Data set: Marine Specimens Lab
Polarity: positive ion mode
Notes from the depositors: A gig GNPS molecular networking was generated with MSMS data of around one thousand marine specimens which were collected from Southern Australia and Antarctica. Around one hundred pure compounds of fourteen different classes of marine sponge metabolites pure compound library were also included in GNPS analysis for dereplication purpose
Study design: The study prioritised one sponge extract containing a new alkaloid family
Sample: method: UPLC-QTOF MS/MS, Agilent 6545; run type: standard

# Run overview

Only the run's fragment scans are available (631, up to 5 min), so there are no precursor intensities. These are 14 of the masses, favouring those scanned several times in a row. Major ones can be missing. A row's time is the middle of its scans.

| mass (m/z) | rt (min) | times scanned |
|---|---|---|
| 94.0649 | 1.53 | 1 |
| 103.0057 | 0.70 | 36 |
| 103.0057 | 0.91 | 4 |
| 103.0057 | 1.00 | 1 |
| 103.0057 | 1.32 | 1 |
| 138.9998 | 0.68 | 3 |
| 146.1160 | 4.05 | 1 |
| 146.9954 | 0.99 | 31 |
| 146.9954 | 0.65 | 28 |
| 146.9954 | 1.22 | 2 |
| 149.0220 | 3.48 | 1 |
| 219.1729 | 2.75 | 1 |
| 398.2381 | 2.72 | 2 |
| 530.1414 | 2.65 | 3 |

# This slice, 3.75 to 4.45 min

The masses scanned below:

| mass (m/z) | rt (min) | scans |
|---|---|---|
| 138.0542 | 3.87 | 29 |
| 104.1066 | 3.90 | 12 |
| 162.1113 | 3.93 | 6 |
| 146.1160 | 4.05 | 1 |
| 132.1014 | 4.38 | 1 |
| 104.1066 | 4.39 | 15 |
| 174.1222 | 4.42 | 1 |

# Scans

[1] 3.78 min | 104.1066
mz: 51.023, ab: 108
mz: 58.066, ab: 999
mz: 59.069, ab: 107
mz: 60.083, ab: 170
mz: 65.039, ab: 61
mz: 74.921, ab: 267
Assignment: Composition C5H14NO+; not identified further. Confidence 1.00. Class: Organonitrogen compounds.
Assigned peaks: 58.066 C3H8N+

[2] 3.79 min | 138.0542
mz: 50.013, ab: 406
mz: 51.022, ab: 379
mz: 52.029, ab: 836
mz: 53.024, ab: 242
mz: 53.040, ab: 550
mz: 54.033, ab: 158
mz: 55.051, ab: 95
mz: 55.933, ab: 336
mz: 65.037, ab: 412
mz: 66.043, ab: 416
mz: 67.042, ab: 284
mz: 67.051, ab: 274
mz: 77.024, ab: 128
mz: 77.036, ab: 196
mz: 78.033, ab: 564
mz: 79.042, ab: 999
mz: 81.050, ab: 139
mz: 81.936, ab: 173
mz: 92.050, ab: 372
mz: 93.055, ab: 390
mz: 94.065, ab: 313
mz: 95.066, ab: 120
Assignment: Composition C7H8NO2+; not identified further. Confidence 1.00.
Assigned peaks: 94.065 C6H8N+; 92.050 C6H6N+; 78.033 C5H4N+; 65.037 C5H5+; 51.022 C4H3+

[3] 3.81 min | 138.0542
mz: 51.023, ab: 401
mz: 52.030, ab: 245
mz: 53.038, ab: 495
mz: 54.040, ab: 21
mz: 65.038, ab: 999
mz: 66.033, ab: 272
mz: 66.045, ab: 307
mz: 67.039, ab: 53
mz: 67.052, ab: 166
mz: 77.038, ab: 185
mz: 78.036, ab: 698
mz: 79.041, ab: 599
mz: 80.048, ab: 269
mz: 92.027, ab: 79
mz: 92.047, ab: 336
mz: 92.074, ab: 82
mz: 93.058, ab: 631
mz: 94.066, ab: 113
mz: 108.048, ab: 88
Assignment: Composition C7H8NO2+; not identified further. Confidence 1.00. Class: Pyridines and derivatives.
Assigned peaks: 94.066 C6H8N+; 80.048 C5H6N+; 77.038 C6H5+; 66.033 C4H4N+; 65.038 C5H5+; 53.038 C4H5+; 51.023 C4H3+

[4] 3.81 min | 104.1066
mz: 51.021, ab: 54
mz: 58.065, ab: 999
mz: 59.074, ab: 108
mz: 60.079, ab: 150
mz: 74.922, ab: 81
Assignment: Composition C5H14NO+; not identified further. Confidence 1.00. Class: Organonitrogen compounds.
Assigned peaks: 60.079 C3H10N+; 58.065 C3H8N+

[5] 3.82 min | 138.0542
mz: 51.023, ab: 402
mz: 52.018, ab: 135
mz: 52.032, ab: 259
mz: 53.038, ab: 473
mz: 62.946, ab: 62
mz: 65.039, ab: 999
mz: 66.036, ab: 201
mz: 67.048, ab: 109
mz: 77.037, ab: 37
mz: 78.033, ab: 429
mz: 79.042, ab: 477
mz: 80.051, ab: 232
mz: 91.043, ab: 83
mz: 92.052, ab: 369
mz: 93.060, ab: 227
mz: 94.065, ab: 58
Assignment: Composition C7H8NO2+; not identified further. Confidence 1.00.
Assigned peaks: 78.033 C5H4N+; 65.039 C5H5+; 53.038 C4H5+; 52.018 C3H2N+; 51.023 C4H3+

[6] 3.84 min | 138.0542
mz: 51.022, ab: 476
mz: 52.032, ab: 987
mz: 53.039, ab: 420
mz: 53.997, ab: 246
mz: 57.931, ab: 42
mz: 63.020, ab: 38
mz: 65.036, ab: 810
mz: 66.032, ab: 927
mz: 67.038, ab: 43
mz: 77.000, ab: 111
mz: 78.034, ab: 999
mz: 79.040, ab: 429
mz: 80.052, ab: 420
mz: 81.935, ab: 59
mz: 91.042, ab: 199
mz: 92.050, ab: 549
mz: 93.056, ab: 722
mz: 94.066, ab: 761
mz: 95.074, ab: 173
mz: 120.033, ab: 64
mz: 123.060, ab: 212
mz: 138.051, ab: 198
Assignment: Composition C7H8NO2+; not identified further. Confidence 1.00. Class: Pyridines and derivatives.
Assigned peaks: 94.066 C6H8N+; 92.050 C6H6N+; 78.034 C5H4N+; 53.997 C2NO+; 53.039 C4H5+; 51.022 C4H3+

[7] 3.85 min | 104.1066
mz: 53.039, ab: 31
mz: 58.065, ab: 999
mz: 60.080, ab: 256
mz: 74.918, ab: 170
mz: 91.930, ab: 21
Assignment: Composition C5H14NO+; not identified further. Confidence 1.00. Class: Organonitrogen compounds.
Assigned peaks: 60.080 C3H10N+; 58.065 C3H8N+

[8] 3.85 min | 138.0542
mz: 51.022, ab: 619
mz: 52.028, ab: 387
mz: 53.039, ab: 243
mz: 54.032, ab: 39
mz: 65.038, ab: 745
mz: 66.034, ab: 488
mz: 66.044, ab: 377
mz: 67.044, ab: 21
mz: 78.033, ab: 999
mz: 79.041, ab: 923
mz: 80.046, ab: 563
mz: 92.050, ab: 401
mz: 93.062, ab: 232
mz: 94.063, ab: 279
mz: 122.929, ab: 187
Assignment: Composition C7H8NO2+; not identified further. Confidence 1.00. Class: Pyridines and derivatives.
Assigned peaks: 92.050 C6H6N+; 78.033 C5H4N+; 66.034 C4H4N+; 65.038 C5H5+; 53.039 C4H5+; 51.022 C4H3+

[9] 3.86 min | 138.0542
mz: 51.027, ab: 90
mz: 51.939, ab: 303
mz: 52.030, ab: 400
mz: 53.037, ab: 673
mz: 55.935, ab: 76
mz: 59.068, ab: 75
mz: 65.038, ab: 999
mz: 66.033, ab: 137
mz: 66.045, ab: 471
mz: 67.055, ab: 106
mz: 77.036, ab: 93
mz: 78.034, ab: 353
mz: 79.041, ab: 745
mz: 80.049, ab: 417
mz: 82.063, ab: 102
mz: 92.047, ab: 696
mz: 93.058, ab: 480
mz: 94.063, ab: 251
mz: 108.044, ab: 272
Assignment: Composition C7H8NO2+; not identified further. Confidence 1.00. Class: Pyridines and derivatives.
Assigned peaks: 108.044 C6H6NO+; 80.049 C5H6N+; 78.034 C5H4N+; 67.055 C5H7+; 66.033 C4H4N+; 65.038 C5H5+

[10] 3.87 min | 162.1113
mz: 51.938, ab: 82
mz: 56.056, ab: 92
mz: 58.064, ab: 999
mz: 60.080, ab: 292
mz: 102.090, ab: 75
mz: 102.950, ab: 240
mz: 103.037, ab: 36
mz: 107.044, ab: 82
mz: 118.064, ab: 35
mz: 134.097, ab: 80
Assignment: Composition C7H16NO3+; not identified further. Confidence 0.99.
Assigned peaks: 60.080 C3H10N+; 58.064 C3H8N+

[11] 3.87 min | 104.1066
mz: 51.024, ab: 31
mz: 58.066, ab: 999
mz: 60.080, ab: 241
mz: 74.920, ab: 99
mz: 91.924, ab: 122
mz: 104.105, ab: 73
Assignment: Composition C5H14NO+; not identified further. Confidence 1.00. Class: Organonitrogen compounds.
Assigned peaks: 60.080 C3H10N+; 58.066 C3H8N+

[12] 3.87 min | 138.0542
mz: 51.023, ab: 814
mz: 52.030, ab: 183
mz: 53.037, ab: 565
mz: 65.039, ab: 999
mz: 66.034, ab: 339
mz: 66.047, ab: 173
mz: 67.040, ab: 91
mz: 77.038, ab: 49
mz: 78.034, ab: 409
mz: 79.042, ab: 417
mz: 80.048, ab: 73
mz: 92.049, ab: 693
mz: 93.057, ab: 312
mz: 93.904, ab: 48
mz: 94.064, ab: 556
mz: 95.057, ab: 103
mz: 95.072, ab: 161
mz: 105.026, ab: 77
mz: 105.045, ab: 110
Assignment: Composition C7H8NO2+; not identified further. Confidence 1.00. Class: Pyridines and derivatives.
Assigned peaks: 94.064 C6H8N+; 92.049 C6H6N+; 78.034 C5H4N+; 77.038 C6H5+; 66.034 C4H4N+; 65.039 C5H5+; 53.037 C4H5+; 51.023 C4H3+

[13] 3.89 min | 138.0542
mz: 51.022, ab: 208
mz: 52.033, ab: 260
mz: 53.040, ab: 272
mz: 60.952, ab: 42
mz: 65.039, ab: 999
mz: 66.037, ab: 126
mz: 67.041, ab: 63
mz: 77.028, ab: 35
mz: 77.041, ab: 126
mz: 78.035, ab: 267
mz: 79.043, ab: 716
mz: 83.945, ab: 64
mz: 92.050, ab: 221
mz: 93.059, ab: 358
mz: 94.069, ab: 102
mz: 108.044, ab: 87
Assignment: Composition C7H8NO2+; not identified further. Confidence 1.00. Class: Pyridines and derivatives.
Assigned peaks: 108.044 C6H6NO+; 92.050 C6H6N+; 78.035 C5H4N+; 65.039 C5H5+; 53.040 C4H5+; 51.022 C4H3+

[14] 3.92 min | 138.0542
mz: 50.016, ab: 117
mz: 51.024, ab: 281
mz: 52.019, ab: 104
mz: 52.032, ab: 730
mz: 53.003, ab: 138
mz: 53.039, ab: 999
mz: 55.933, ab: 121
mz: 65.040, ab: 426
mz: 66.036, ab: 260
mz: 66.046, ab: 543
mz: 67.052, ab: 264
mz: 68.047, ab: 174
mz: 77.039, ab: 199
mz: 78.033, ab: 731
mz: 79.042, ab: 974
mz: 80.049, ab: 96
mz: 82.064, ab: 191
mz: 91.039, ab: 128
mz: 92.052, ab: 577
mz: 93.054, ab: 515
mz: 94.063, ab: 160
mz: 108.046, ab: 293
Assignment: Composition C7H8NO2+; not identified further. Confidence 1.00. Class: Pyridines and derivatives.
Assigned peaks: 108.046 C6H6NO+; 82.064 C5H8N+; 80.049 C5H6N+; 78.033 C5H4N+; 77.039 C6H5+; 53.039 C4H5+; 53.003 C3HO+; 52.019 C3H2N+; 51.024 C4H3+

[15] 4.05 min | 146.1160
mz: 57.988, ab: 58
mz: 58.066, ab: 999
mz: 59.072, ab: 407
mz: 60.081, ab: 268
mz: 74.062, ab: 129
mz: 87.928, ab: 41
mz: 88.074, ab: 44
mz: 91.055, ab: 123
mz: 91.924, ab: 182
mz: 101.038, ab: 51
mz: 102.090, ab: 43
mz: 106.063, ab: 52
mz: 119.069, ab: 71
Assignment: Best ion formula, uncertain: C7H16NO2+. Confidence 0.82.
Assigned peaks: 102.090 C5H12NO+; 88.074 C4H10NO+; 60.081 C3H10N+; 58.066 C3H8N+

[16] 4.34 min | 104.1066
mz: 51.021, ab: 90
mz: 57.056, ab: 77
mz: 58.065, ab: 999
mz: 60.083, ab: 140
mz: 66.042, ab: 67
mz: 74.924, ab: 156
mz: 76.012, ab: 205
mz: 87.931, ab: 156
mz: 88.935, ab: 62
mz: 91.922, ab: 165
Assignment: Composition C5H14NO+; not identified further. Confidence 0.98. Class: Organonitrogen compounds. A better scan would help confirm this.
Assigned peaks: 58.065 C3H8N+

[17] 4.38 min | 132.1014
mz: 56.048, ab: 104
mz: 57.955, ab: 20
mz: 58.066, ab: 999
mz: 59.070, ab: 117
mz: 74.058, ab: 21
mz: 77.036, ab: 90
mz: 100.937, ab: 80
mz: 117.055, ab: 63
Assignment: Composition C6H14NO2+; not identified further. A better scan would help confirm this. Confidence 0.98.
Assigned peaks: 58.066 C3H8N+; 56.048 C3H6N+

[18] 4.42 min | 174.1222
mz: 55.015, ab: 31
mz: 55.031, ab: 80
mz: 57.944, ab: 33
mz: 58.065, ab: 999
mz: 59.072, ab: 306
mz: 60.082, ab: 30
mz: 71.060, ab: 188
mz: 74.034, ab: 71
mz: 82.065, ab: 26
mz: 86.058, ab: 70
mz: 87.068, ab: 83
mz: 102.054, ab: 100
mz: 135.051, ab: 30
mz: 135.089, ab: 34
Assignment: Best ion formula, uncertain: C7H16N3O2+. Confidence 0.83.
Assigned peaks: 102.054 C4H8NO2+; 71.060 C3H7N2+; 58.065 C3H8N+

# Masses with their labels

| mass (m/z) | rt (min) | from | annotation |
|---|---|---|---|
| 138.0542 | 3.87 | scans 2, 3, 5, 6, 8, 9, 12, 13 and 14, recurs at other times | C7H8NO2+ (perhaps background, or a peak's tail) |
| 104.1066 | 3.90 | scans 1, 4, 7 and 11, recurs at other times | C5H14NO+ (perhaps background, or a peak's tail) |
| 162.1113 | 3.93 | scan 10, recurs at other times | C7H16NO3+ (perhaps background, or a peak's tail) |
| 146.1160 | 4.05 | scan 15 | tentatively C7H16NO2+ |
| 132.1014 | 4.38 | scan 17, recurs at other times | probably C6H14NO2+ (perhaps background, or a peak's tail) |
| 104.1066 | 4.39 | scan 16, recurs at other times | probably C5H14NO+ (perhaps background, or a peak's tail) |
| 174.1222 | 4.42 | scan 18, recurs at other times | tentatively C7H16N3O2+ (perhaps background, or a peak's tail) |